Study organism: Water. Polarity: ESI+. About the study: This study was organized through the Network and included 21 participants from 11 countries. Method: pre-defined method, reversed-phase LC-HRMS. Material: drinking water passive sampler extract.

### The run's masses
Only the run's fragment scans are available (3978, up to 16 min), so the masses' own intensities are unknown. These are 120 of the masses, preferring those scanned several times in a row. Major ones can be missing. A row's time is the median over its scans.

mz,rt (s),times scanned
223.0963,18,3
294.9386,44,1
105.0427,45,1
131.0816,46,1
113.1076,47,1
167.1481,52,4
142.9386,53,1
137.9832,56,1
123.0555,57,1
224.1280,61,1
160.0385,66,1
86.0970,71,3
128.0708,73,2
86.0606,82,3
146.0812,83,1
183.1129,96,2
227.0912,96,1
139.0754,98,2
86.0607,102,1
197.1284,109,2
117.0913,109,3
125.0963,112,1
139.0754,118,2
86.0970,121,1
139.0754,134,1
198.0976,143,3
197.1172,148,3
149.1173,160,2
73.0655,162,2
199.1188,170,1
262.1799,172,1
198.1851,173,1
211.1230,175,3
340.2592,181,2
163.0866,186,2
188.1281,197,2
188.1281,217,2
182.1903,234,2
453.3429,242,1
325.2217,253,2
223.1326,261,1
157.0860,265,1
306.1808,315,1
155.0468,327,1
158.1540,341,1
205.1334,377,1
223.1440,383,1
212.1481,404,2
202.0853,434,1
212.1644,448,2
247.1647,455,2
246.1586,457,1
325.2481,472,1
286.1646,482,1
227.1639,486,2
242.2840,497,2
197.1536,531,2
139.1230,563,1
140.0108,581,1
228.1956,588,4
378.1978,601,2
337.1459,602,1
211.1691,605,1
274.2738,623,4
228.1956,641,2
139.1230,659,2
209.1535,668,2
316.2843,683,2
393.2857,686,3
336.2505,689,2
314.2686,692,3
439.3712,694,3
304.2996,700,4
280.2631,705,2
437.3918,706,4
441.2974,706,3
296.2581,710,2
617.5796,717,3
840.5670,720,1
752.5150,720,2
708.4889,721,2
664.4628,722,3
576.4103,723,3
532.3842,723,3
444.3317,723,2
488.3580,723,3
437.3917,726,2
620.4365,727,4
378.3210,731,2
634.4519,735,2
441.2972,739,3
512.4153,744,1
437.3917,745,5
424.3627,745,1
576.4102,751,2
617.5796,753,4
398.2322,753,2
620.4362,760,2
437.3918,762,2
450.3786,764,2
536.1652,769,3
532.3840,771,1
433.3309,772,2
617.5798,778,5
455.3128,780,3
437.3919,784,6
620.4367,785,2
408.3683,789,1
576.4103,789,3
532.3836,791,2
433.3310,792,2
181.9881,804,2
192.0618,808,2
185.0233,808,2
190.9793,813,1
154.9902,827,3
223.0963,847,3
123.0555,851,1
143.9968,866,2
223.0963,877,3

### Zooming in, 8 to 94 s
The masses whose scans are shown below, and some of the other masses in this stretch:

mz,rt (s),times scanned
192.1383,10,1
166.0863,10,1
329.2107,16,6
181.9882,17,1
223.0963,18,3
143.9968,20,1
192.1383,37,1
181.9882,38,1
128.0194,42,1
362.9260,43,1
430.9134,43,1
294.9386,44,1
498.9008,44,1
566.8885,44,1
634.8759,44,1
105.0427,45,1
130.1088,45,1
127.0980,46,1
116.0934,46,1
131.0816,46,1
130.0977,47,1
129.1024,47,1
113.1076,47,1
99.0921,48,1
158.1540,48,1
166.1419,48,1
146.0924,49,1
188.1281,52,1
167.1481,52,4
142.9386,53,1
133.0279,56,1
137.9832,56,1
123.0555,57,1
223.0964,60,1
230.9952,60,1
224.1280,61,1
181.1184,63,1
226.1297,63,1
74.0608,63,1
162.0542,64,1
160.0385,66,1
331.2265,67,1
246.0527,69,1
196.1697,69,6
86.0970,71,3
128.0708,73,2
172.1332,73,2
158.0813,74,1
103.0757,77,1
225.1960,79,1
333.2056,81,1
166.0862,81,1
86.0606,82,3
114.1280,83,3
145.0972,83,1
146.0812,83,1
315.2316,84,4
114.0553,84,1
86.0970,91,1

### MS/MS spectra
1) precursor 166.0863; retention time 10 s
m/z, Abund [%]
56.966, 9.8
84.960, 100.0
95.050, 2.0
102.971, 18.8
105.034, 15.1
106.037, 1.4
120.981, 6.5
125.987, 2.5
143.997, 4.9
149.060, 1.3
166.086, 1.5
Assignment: Ion formula C9H12NO2+; adduct and structure open. Much of the strong signal is not assigned to this ion.

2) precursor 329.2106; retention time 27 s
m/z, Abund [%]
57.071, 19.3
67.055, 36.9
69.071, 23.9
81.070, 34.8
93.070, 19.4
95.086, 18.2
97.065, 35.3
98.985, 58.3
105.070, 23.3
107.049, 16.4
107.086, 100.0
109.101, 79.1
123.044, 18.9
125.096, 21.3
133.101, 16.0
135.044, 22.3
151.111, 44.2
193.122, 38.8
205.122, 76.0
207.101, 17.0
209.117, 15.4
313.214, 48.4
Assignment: Ion formula C21H29O3+; adduct and structure open. Estimated probability 0.98.
Annotated peaks: m/z 207.101 C12H15O3+ (loss of C9H14) | m/z 205.122 C13H17O2+ (loss of C8H12O) | m/z 193.122 C12H17O2+ (loss of C9H12O) | m/z 151.111 C10H15O+ (loss of C11H14O2) | m/z 135.044 C8H7O2+ (loss of C13H22O) | m/z 133.101 C10H13+ (loss of C11H16O3) | m/z 125.096 C8H13O+ | m/z 123.044 C7H7O2+ | m/z 109.101 C8H13+ | m/z 107.086 C8H11+ | m/z 107.049 C7H7O+ | m/z 105.070 C8H9+ | m/z 97.065 C6H9O+ | m/z 95.086 C7H11+ | m/z 93.070 C7H9+ | m/z 81.070 C6H9+ | m/z 69.071 C5H9+ | m/z 67.055 C5H7+ | m/z 57.071 C4H9+

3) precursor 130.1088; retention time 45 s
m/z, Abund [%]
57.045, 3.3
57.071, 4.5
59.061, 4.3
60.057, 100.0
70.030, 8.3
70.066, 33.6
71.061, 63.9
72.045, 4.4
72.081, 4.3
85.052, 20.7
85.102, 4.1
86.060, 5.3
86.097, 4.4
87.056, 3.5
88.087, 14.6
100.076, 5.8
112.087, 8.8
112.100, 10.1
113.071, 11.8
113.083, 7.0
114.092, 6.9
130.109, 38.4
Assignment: C4H12N5+; most likely C4H11N5 as [M+H]+. No structure assigned. Estimated probability 0.99.
Annotated peaks: m/z 130.109 precursor | m/z 113.083 C4H9N4+ (loss of NH3) | m/z 88.087 C3H10N3+ (loss of CH2N2) | m/z 71.061 C3H7N2+ (loss of CH5N3) | m/z 59.061 C2H7N2+ (loss of C2H5N3)

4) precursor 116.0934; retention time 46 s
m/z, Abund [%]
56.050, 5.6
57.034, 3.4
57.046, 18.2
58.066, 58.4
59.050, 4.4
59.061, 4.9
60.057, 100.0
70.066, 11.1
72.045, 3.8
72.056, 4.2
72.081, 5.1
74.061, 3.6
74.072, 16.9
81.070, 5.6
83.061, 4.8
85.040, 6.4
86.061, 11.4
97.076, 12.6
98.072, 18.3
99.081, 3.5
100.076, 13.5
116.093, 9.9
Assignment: Fragments with one fitting formula: 100.076 C5H10NO+, 86.061 C4H8NO+.

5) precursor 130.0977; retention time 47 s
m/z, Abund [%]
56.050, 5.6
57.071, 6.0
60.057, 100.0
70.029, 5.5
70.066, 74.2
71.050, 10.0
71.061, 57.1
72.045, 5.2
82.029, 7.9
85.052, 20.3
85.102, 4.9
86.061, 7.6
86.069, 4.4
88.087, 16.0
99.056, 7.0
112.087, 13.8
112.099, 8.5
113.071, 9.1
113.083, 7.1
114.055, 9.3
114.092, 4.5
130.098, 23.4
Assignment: Ion formula C5H12N3O+; adduct and structure open. Estimated probability 0.97.
Annotated peaks: m/z 130.098 precursor | m/z 113.071 C5H9N2O+ (loss of NH3) | m/z 112.087 C5H10N3+ (loss of H2O) | m/z 99.056 C4H7N2O+ (loss of CH5N) | m/z 88.087 C3H10N3+ (loss of C2H2O) | m/z 86.061 C4H8NO+ (loss of CH4N2) | m/z 72.045 C3H6NO+ (loss of C2H6N2) | m/z 71.061 C3H7N2+ (loss of C2H5NO) | m/z 71.050 C4H7O+ (loss of CH5N3) | m/z 70.066 C4H8N+ (loss of CH4N2O) | m/z 70.029 C3H4NO+ (loss of C2H8N2) | m/z 57.071 C4H9+ (loss of CH3N3O) | m/z 56.050 C3H6N+ (loss of C2H6N2O)

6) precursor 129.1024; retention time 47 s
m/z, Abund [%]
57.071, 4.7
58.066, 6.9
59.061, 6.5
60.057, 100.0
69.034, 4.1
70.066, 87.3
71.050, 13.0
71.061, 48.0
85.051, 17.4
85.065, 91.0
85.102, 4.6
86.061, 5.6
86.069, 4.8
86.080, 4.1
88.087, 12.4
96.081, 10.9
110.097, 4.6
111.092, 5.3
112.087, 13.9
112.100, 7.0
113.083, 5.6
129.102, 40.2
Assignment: Ion formula probably C6H13N2O+. Estimated probability 0.80.
Annotated peaks: m/z 129.102 precursor | m/z 111.092 C6H11N2+ (loss of H2O) | m/z 86.061 C4H8NO+ (loss of C2H5N) | m/z 85.065 C5H9O+ (loss of CH4N2) | m/z 71.061 C3H7N2+ (loss of C3H6O) | m/z 71.050 C4H7O+ (loss of C2H6N2) | m/z 70.066 C4H8N+ (loss of C2H5NO) | m/z 69.034 C4H5O+ (loss of C2H8N2) | m/z 59.061 C2H7N2+ (loss of C4H6O) | m/z 58.066 C3H8N+ (loss of C3H5NO) | m/z 57.071 C4H9+ (loss of C2H4N2O)

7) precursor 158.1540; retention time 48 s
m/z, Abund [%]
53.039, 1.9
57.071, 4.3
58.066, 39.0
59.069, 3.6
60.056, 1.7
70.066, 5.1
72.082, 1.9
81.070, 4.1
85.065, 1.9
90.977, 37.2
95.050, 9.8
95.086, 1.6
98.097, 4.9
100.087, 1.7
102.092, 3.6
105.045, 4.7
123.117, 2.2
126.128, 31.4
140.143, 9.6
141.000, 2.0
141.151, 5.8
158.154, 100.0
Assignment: Ion formula C9H20NO+; adduct and structure open. Estimated probability 0.98.
Annotated peaks: m/z 158.154 precursor | m/z 140.143 C9H18N+ (loss of H2O) | m/z 126.128 C8H16N+ (loss of CH4O) | m/z 123.117 C9H15+ (loss of H2O + NH3) | m/z 102.092 C5H12NO+ (loss of C4H8) | m/z 98.097 C6H12N+ (loss of C3H8O) | m/z 95.086 C7H11+ | m/z 85.065 C5H9O+ (loss of C4H11N) | m/z 81.070 C6H9+ | m/z 72.082 C4H10N+ (loss of C5H10O) | m/z 70.066 C4H8N+ (loss of C5H12O) | m/z 58.066 C3H8N+ (loss of C6H12O) | m/z 57.071 C4H9+ (loss of C5H11NO) | m/z 53.039 C4H5+

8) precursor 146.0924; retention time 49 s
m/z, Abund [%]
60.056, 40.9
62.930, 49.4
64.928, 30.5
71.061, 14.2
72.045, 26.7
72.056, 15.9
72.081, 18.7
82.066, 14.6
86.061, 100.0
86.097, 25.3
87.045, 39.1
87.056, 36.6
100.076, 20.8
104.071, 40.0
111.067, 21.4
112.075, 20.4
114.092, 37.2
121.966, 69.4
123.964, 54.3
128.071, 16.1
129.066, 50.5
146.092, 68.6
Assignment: C5H12N3O2+; most likely C5H11N3O2 as [M+H]+. No structure assigned. Estimated probability 0.90.
Annotated peaks: m/z 146.092 precursor | m/z 129.066 C5H9N2O2+ (loss of NH3) | m/z 104.071 C4H10NO2+ (loss of CH2N2) | m/z 87.056 C3H7N2O+ (loss of C2H5NO) | m/z 87.045 C4H7O2+ (loss of CH5N3) | m/z 86.061 C4H8NO+ (loss of CH4N2O) | m/z 72.081 C4H10N+ (loss of CH2N2O2) | m/z 72.045 C3H6NO+ (loss of C2H6N2O) | m/z 71.061 C3H7N2+ (loss of C2H5NO2)

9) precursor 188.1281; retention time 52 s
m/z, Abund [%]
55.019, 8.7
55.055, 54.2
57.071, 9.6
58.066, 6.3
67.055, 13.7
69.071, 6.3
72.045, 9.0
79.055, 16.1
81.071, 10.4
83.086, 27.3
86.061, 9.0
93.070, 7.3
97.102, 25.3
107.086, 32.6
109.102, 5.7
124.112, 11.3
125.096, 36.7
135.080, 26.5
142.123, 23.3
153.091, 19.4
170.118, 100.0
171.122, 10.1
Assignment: C9H18NO3+; most likely C9H17NO3 as [M+H]+. No structure assigned. Estimated probability 0.92. Likely class: Fatty Acyls.
Annotated peaks: m/z 170.118 C9H16NO2+ (loss of H2O) | m/z 153.091 C9H13O2+ (loss of H2O + NH3) | m/z 142.123 C8H16NO+ (loss of CH2O2) | m/z 135.080 C9H11O+ (loss of 2 H2O + NH3) | m/z 125.096 C8H13O+ (loss of CH5NO2) | m/z 124.112 C8H14N+ (loss of CH2O2 + H2O) | m/z 109.102 C8H13+ (loss of CH5NO3) | m/z 107.086 C8H11+ | m/z 97.102 C7H13+ (loss of C2H5NO3) | m/z 93.070 C7H9+ | m/z 86.061 C4H8NO+ (loss of C5H10O2) | m/z 83.086 C6H11+ (loss of C3H7NO3) | m/z 81.071 C6H9+ (loss of C3H9NO3) | m/z 79.055 C6H7+ | m/z 72.045 C3H6NO+ (loss of C6H12O2) | m/z 69.071 C5H9+ (loss of C4H9NO3) | m/z 67.055 C5H7+ (loss of C4H11NO3) | m/z 58.066 C3H8N+ (loss of C6H10O3) | m/z 57.071 C4H9+ (loss of C5H9NO3) | m/z 55.055 C4H7+ (loss of C5H11NO3) | m/z 55.019 C3H3O+ (loss of C6H15NO2)
Candidates for C9H17NO3 [M+H]+, with the chance of each: 0.41 9-amino-9-oxononanoic acid, NC(=O)CCCCCCCC(=O)O | 0.59 something else

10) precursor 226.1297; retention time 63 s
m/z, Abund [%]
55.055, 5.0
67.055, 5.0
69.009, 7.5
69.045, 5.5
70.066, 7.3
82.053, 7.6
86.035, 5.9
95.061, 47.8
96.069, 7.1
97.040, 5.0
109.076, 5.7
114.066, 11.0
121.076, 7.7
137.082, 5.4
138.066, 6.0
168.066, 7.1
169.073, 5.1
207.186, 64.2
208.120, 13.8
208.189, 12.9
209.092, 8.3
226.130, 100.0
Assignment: Losses from the precursor: H2O to 208.120. Fragments with one fitting formula: 168.066 C8H10NO3+, 138.066 C6H8N3O+, 137.082 C6H9N4+, 121.076 C7H9N2+, 114.066 C4H8N3O+, 109.076 C6H9N2+, 97.040 C4H5N2O+, 95.061 C5H7N2+.

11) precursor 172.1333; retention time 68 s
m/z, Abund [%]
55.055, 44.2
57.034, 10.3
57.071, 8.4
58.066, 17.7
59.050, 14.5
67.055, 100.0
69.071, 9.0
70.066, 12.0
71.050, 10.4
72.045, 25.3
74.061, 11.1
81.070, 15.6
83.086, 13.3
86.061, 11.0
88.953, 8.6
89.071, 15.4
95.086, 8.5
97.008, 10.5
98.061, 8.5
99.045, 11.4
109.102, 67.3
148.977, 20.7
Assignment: Ion formula C9H18NO2+; adduct and structure open. A better scan would help confirm this. Estimated probability 0.96.
Annotated peaks: m/z 109.102 C8H13+ (loss of CH5NO2) | m/z 99.045 C5H7O2+ (loss of C4H11N) | m/z 95.086 C7H11+ (loss of C2H7NO2) | m/z 83.086 C6H11+ (loss of C3H7NO2) | m/z 81.070 C6H9+ (loss of C3H9NO2) | m/z 71.050 C4H7O+ (loss of C5H11NO) | m/z 69.071 C5H9+ (loss of C4H9NO2) | m/z 67.055 C5H7+ (loss of C4H11NO2) | m/z 59.050 C3H7O+ (loss of C6H11NO) | m/z 57.071 C4H9+ (loss of C5H9NO2) | m/z 57.034 C3H5O+ (loss of C6H13NO) | m/z 55.055 C4H7+ (loss of C5H11NO2)

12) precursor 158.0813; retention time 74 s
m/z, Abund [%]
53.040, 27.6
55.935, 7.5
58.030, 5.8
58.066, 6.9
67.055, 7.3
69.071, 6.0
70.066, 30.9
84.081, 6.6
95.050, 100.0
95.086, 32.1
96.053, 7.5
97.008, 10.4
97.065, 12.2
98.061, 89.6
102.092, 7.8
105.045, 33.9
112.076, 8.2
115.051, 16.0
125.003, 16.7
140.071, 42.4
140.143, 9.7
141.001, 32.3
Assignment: C7H12NO3+; most likely C7H11NO3 as [M+H]+. No structure assigned. Estimated probability 0.82.
Annotated peaks: m/z 140.071 C7H10NO2+ (loss of H2O) | m/z 112.076 C6H10NO+ (loss of CH2O2) | m/z 102.092 C5H12NO+ (loss of C2O2) | m/z 98.061 C5H8NO+ (loss of C2H4O2) | m/z 97.065 C6H9O+ (loss of CH3NO2) | m/z 95.050 C6H7O+ (loss of CH5NO2) | m/z 84.081 C5H10N+ (loss of C2H2O3) | m/z 70.066 C4H8N+ (loss of C3H4O3) | m/z 69.071 C5H9+ (loss of C2H3NO3) | m/z 67.055 C5H7+ (loss of C2H5NO3) | m/z 58.066 C3H8N+ (loss of C4H4O3) | m/z 58.030 C2H4NO+ (loss of C5H8O2) | m/z 53.040 C4H5+ (loss of C3H7NO3)

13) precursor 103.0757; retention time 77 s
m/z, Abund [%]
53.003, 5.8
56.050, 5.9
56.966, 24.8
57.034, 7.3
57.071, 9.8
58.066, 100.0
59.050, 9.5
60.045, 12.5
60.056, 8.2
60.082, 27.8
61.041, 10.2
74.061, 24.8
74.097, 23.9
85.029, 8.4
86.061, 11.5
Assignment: C5H11O2+; most likely C5H10O2 as [M+H]+. No structure assigned. Much of the strong signal is not assigned to this ion.

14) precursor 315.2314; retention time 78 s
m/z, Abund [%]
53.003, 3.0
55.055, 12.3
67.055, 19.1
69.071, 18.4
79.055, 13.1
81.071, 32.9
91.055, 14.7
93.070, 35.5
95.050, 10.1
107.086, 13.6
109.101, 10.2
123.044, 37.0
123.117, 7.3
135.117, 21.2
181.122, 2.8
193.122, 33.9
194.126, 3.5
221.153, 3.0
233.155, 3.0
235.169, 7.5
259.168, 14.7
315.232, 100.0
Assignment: C21H31O2+; most likely C21H30O2 as [M+H]+. No structure assigned. Estimated probability 0.97.
Annotated peaks: m/z 315.232 precursor | m/z 235.169 C15H23O2+ (loss of C6H8) | m/z 233.155 C15H21O2+ (loss of C6H10) | m/z 221.153 C14H21O2+ (loss of C7H10) | m/z 193.122 C12H17O2+ (loss of C9H14) | m/z 181.122 C11H17O2+ (loss of C10H14) | m/z 135.117 C10H15+ (loss of C11H16O2) | m/z 123.117 C9H15+ (loss of C12H16O2) | m/z 123.044 C7H7O2+ (loss of C14H24) | m/z 109.101 C8H13+ | m/z 107.086 C8H11+ | m/z 95.050 C6H7O+ | m/z 93.070 C7H9+ | m/z 91.055 C7H7+ | m/z 81.071 C6H9+ | m/z 79.055 C6H7+ | m/z 69.071 C5H9+ | m/z 67.055 C5H7+ | m/z 55.055 C4H7+ | m/z 53.003 C3HO+
Candidates for C21H30O2 [M+H]+, with the chance of each: 0.16 delta9-Tetrahydrocannabinol, CCCCCc1cc(O)c2c(c1)OC(C)(C)C1CCC(C)=CC21 | 0.14 Cannabidiol, C=C(C)C1CCC(C)=CC1c1c(O)cc(CCCCC)cc1O | 0.04 C=C(C)C1CC(C)C=CC1c1c(O)cc(CCCCC)cc1O | 0.04 C=C(C)C1CCC=C(C)C1c1c(O)cc(CCCCC)cc1O | 0.62 something else

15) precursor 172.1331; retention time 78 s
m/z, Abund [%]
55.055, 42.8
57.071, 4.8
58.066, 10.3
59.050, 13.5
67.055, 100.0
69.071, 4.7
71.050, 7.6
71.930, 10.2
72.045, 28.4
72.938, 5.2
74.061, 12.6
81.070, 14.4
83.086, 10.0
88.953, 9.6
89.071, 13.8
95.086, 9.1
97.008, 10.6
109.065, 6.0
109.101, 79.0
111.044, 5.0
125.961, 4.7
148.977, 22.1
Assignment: Ion formula C9H18NO2+; adduct and structure open. Estimated probability 1.00.
Annotated peaks: m/z 109.101 C8H13+ (loss of CH5NO2) | m/z 109.065 C7H9O+ | m/z 95.086 C7H11+ (loss of C2H7NO2) | m/z 83.086 C6H11+ (loss of C3H7NO2) | m/z 81.070 C6H9+ (loss of C3H9NO2) | m/z 71.050 C4H7O+ (loss of C5H11NO) | m/z 69.071 C5H9+ (loss of C4H9NO2) | m/z 67.055 C5H7+ (loss of C4H11NO2) | m/z 59.050 C3H7O+ (loss of C6H11NO) | m/z 57.071 C4H9+ (loss of C5H9NO2) | m/z 55.055 C4H7+ (loss of C5H11NO2)

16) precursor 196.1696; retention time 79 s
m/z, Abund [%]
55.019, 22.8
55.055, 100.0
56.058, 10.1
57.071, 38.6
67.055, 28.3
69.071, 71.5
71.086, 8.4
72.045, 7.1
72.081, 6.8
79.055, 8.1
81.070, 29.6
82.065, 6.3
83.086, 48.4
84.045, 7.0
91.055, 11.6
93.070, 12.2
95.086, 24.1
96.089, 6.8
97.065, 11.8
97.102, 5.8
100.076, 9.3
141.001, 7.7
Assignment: Ion formula C12H22NO+; adduct and structure open. Estimated probability 1.00.
Annotated peaks: m/z 100.076 C5H10NO+ (loss of C7H12) | m/z 97.102 C7H13+ (loss of C5H9NO) | m/z 97.065 C6H9O+ (loss of C6H13N) | m/z 95.086 C7H11+ (loss of C5H11NO) | m/z 93.070 C7H9+ (loss of C5H13NO) | m/z 91.055 C7H7+ | m/z 84.045 C4H6NO+ (loss of C8H16) | m/z 83.086 C6H11+ (loss of C6H11NO) | m/z 82.065 C5H8N+ (loss of C7H14O) | m/z 81.070 C6H9+ (loss of C6H13NO) | m/z 79.055 C6H7+ (loss of C6H15NO) | m/z 72.081 C4H10N+ (loss of C8H12O) | m/z 72.045 C3H6NO+ (loss of C9H16) | m/z 71.086 C5H11+ (loss of C7H11NO) | m/z 69.071 C5H9+ (loss of C7H13NO) | m/z 67.055 C5H7+ (loss of C7H15NO) | m/z 57.071 C4H9+ (loss of C8H13NO) | m/z 55.055 C4H7+ (loss of C8H15NO) | m/z 55.019 C3H3O+ (loss of C9H19N)

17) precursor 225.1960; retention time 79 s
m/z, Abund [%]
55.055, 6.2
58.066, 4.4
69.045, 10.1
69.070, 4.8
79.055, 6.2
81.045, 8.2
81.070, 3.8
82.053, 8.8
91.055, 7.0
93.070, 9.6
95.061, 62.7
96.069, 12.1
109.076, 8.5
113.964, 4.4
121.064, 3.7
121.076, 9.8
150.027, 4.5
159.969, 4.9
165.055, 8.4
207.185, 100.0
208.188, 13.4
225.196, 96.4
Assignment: C13H25N2O+; most likely C13H24N2O as [M+H]+. No structure assigned. Estimated probability 0.96.
Annotated peaks: m/z 225.196 precursor | m/z 207.185 C13H23N2+ (loss of H2O) | m/z 121.076 C7H9N2+ | m/z 109.076 C6H9N2+ (loss of C7H16O) | m/z 95.061 C5H7N2+ (loss of C8H18O) | m/z 93.070 C7H9+ (loss of C6H16N2O) | m/z 91.055 C7H7+ | m/z 81.045 C4H5N2+ (loss of C9H20O) | m/z 79.055 C6H7+ (loss of C7H18N2O) | m/z 69.070 C5H9+ (loss of C8H16N2O) | m/z 69.045 C3H5N2+ (loss of C10H20O) | m/z 58.066 C3H8N+ (loss of C10H17NO) | m/z 55.055 C4H7+ (loss of C9H18N2O)
Candidates for C13H24N2O [M+H]+, with the chance of each: 0.31 1-(1H-imidazol-2-yl)decan-1-ol, CCCCCCCCCC(O)c1ncc[nH]1 | 0.69 something else

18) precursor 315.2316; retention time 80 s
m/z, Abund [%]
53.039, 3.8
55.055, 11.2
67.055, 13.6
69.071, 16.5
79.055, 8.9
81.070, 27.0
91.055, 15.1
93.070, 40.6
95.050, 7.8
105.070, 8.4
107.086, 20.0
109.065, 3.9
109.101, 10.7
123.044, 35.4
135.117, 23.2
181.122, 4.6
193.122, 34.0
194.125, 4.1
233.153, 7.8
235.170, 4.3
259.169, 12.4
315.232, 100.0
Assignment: C21H31O2+; most likely C21H30O2 as [M+H]+. No structure assigned. Estimated probability 0.97.
Annotated peaks: m/z 315.232 precursor | m/z 235.170 C15H23O2+ (loss of C6H8) | m/z 233.153 C15H21O2+ (loss of C6H10) | m/z 193.122 C12H17O2+ (loss of C9H14) | m/z 181.122 C11H17O2+ (loss of C10H14) | m/z 135.117 C10H15+ (loss of C11H16O2) | m/z 123.044 C7H7O2+ (loss of C14H24) | m/z 109.101 C8H13+ | m/z 109.065 C7H9O+ | m/z 107.086 C8H11+ | m/z 105.070 C8H9+ | m/z 95.050 C6H7O+ | m/z 93.070 C7H9+ | m/z 91.055 C7H7+ | m/z 81.070 C6H9+ | m/z 79.055 C6H7+ | m/z 69.071 C5H9+ | m/z 67.055 C5H7+ | m/z 55.055 C4H7+ | m/z 53.039 C4H5+
Candidates for C21H30O2 [M+H]+, with the chance of each: 0.16 delta9-Tetrahydrocannabinol, CCCCCc1cc(O)c2c(c1)OC(C)(C)C1CCC(C)=CC21 | 0.14 Cannabidiol, C=C(C)C1CCC(C)=CC1c1c(O)cc(CCCCC)cc1O | 0.04 C=C(C)C1CC(C)C=CC1c1c(O)cc(CCCCC)cc1O | 0.04 C=C(C)C1CCC=C(C)C1c1c(O)cc(CCCCC)cc1O | 0.62 something else

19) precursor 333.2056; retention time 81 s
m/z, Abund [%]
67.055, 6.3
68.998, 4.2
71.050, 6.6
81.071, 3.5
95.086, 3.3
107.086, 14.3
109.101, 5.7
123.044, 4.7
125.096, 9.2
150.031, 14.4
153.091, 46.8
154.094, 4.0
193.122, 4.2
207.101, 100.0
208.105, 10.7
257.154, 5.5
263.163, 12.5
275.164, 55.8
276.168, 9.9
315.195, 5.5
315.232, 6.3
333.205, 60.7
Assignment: C20H29O4+; most likely C20H28O4 as [M+H]+. No structure assigned. Estimated probability 0.97.
Annotated peaks: m/z 333.205 precursor | m/z 315.195 C20H27O3+ (loss of H2O) | m/z 275.164 C17H23O3+ (loss of C3H6O) | m/z 257.154 C17H21O2+ (loss of C3H8O2) | m/z 207.101 C12H15O3+ (loss of C8H14O) | m/z 193.122 C12H17O2+ (loss of C8H12O2) | m/z 153.091 C9H13O2+ (loss of C11H16O2) | m/z 150.031 C8H6O3+• | m/z 125.096 C8H13O+ | m/z 123.044 C7H7O2+ | m/z 109.101 C8H13+ | m/z 107.086 C8H11+ | m/z 71.050 C4H7O+ | m/z 68.998 C3HO2+ | m/z 67.055 C5H7+
Candidates for C20H28O4 [M+H]+, with the chance of each: 0.53 Cannabichromanon, CCCCCc1cc(O)c2c(c1)OC(C)(C)C(CCC(C)=O)C2=O | 0.47 something else

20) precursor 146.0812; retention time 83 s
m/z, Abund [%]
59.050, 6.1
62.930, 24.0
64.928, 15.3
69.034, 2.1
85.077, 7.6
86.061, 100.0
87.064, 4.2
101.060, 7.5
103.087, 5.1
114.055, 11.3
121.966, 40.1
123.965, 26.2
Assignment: C6H12NO3+; most likely C6H11NO3 as [M+H]+. No structure assigned. Estimated probability 0.97.
Annotated peaks: m/z 114.055 C5H8NO2+ (loss of CH4O) | m/z 101.060 C5H9O2+ (loss of CH3NO) | m/z 86.061 C4H8NO+ (loss of C2H4O2) | m/z 59.050 C3H7O+ (loss of C3H5NO2)

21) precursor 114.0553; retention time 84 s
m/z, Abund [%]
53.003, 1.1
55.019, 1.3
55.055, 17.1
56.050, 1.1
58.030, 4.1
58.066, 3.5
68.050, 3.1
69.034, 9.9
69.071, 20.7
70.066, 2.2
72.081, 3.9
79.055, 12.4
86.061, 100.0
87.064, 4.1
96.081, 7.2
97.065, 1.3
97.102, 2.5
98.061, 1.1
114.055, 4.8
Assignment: Ion formula C5H8NO2+; adduct and structure open. Estimated probability 1.00.
Annotated peaks: m/z 114.055 precursor | m/z 86.061 C4H8NO+ (loss of CO) | m/z 69.034 C4H5O+ (loss of CH3NO) | m/z 58.030 C2H4NO+ (loss of C3H4O) | m/z 55.055 C4H7+ (loss of CHNO2)
Candidates, with the chance of each: 0.08 Glutarimide, O=C1CCCC(=O)N1 as [M+H]+ | 0.04 glutaramic acid, NC(=O)CCCC(=O)O as [M+H-H2O]+ | 0.03 5-aminolevulinic acid, NCC(=O)CCC(=O)O as [M+H-H2O]+ | 0.85 something else

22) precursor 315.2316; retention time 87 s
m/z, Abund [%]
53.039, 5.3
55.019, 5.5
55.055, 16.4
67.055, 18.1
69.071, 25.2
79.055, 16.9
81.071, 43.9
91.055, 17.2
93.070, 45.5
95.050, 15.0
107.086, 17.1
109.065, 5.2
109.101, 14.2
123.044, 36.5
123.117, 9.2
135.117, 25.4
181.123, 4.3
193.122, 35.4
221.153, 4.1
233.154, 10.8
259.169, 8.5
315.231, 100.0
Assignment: C21H31O2+; most likely C21H30O2 as [M+H]+. No structure assigned. Estimated probability 0.97.
Annotated peaks: m/z 315.231 precursor | m/z 259.169 C17H23O2+ (loss of C4H8) | m/z 233.154 C15H21O2+ (loss of C6H10) | m/z 221.153 C14H21O2+ (loss of C7H10) | m/z 181.123 C11H17O2+ (loss of C10H14) | m/z 135.117 C10H15+ (loss of C11H16O2) | m/z 123.117 C9H15+ (loss of C12H16O2) | m/z 123.044 C7H7O2+ (loss of C14H24) | m/z 109.101 C8H13+ | m/z 109.065 C7H9O+ | m/z 107.086 C8H11+ | m/z 95.050 C6H7O+ | m/z 93.070 C7H9+ | m/z 91.055 C7H7+ | m/z 81.071 C6H9+ | m/z 79.055 C6H7+ | m/z 69.071 C5H9+ | m/z 67.055 C5H7+ | m/z 55.055 C4H7+ | m/z 55.019 C3H3O+ | m/z 53.039 C4H5+
Candidates for C21H30O2 [M+H]+, with the chance of each: 0.16 delta9-Tetrahydrocannabinol, CCCCCc1cc(O)c2c(c1)OC(C)(C)C1CCC(C)=CC21 | 0.14 Cannabidiol, C=C(C)C1CCC(C)=CC1c1c(O)cc(CCCCC)cc1O | 0.04 C=C(C)C1CC(C)C=CC1c1c(O)cc(CCCCC)cc1O | 0.04 C=C(C)C1CCC=C(C)C1c1c(O)cc(CCCCC)cc1O | 0.62 something else

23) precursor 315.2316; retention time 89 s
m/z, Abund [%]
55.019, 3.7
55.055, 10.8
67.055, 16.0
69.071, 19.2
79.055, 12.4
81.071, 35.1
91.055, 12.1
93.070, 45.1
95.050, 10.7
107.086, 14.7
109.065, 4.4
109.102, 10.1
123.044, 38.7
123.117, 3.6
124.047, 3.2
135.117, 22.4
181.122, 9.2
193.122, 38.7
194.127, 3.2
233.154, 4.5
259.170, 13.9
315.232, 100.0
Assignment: C21H31O2+; most likely C21H30O2 as [M+H]+. No structure assigned. Estimated probability 0.97.
Annotated peaks: m/z 315.232 precursor | m/z 259.170 C17H23O2+ (loss of C4H8) | m/z 233.154 C15H21O2+ (loss of C6H10) | m/z 193.122 C12H17O2+ (loss of C9H14) | m/z 181.122 C11H17O2+ (loss of C10H14) | m/z 135.117 C10H15+ (loss of C11H16O2) | m/z 123.117 C9H15+ (loss of C12H16O2) | m/z 123.044 C7H7O2+ (loss of C14H24) | m/z 109.102 C8H13+ | m/z 109.065 C7H9O+ | m/z 107.086 C8H11+ | m/z 95.050 C6H7O+ | m/z 93.070 C7H9+ | m/z 91.055 C7H7+ | m/z 81.071 C6H9+ | m/z 79.055 C6H7+ | m/z 69.071 C5H9+ | m/z 67.055 C5H7+ | m/z 55.055 C4H7+ | m/z 55.019 C3H3O+
Candidates for C21H30O2 [M+H]+, with the chance of each: 0.16 delta9-Tetrahydrocannabinol, CCCCCc1cc(O)c2c(c1)OC(C)(C)C1CCC(C)=CC21 | 0.14 Cannabidiol, C=C(C)C1CCC(C)=CC1c1c(O)cc(CCCCC)cc1O | 0.04 C=C(C)C1CC(C)C=CC1c1c(O)cc(CCCCC)cc1O | 0.04 C=C(C)C1CCC=C(C)C1c1c(O)cc(CCCCC)cc1O | 0.62 something else

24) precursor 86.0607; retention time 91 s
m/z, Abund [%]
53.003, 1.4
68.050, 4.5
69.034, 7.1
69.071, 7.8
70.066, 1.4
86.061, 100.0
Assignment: Losses from the precursor: NH3 to 69.034, H2O to 68.050.

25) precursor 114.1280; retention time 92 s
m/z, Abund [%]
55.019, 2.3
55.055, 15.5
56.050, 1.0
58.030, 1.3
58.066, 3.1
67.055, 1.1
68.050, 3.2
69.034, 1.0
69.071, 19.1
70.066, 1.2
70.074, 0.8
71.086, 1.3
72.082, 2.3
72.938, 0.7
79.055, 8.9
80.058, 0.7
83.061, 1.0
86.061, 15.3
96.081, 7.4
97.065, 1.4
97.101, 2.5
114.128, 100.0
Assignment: C7H16N+; most likely C7H15N as [M+H]+. No structure assigned. Estimated probability 0.93.
Annotated peaks: m/z 114.128 precursor | m/z 97.101 C7H13+ (loss of NH3) | m/z 72.082 C4H10N+ (loss of C3H6) | m/z 71.086 C5H11+ (loss of C2H5N) | m/z 70.066 C4H8N+ (loss of C3H8) | m/z 69.071 C5H9+ (loss of C2H7N) | m/z 58.066 C3H8N+ (loss of C4H8) | m/z 56.050 C3H6N+ (loss of C4H10) | m/z 55.055 C4H7+ (loss of C3H9N)

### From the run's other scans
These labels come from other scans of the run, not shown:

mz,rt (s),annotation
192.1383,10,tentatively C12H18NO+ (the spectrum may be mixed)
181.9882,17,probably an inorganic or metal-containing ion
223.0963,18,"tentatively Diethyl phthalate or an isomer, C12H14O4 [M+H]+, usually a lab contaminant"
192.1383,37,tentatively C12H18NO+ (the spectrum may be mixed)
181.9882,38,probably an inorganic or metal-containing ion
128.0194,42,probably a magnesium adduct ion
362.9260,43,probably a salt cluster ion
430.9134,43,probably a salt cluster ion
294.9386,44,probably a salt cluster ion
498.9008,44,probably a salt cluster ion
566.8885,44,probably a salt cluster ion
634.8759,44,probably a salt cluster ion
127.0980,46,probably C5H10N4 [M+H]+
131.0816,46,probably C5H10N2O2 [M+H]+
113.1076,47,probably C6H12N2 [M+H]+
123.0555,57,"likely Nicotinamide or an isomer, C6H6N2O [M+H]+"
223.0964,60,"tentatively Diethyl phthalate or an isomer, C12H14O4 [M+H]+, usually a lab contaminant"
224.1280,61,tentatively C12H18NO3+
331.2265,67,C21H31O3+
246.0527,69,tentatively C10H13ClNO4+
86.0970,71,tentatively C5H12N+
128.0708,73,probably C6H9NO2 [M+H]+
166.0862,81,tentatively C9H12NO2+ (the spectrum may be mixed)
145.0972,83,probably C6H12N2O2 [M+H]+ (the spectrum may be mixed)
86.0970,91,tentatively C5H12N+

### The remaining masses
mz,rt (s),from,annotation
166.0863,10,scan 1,probably C9H12NO2+ (the spectrum may be mixed)
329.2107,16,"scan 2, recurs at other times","C21H29O3+ (perhaps background, or a peak's tail)"
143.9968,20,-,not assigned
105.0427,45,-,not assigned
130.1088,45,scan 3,probably C4H11N5 [M+H]+
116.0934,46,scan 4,not assigned
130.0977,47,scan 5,C5H12N3O+
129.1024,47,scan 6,tentatively C6H13N2O+
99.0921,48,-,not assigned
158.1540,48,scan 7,C9H20NO+
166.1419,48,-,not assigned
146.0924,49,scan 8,probably C5H11N3O2 [M+H]+
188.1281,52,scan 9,probably C9H17NO3 [M+H]+
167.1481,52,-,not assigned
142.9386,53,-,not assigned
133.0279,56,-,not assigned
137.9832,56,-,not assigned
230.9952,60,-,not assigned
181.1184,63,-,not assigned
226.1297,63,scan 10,not assigned
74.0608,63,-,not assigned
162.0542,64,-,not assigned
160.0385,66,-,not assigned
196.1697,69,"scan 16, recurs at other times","C12H22NO+ (perhaps background, or a peak's tail)"
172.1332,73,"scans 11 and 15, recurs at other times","probably C9H18NO2+ (perhaps background, or a peak's tail)"
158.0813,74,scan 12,probably C7H11NO3 [M+H]+
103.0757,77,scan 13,probably C5H10O2 [M+H]+ (the spectrum may be mixed)
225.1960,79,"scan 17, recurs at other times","probably C13H24N2O [M+H]+ (perhaps background, or a peak's tail)"
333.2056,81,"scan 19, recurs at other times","probably C20H28O4 [M+H]+ (perhaps background, or a peak's tail)"
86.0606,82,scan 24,not assigned
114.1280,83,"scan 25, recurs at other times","probably C7H15N [M+H]+ (perhaps background, or a peak's tail)"
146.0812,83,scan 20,probably C6H11NO3 [M+H]+
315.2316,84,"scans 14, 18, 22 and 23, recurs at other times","probably C21H30O2 [M+H]+ (perhaps background, or a peak's tail)"
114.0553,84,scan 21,C5H8NO2+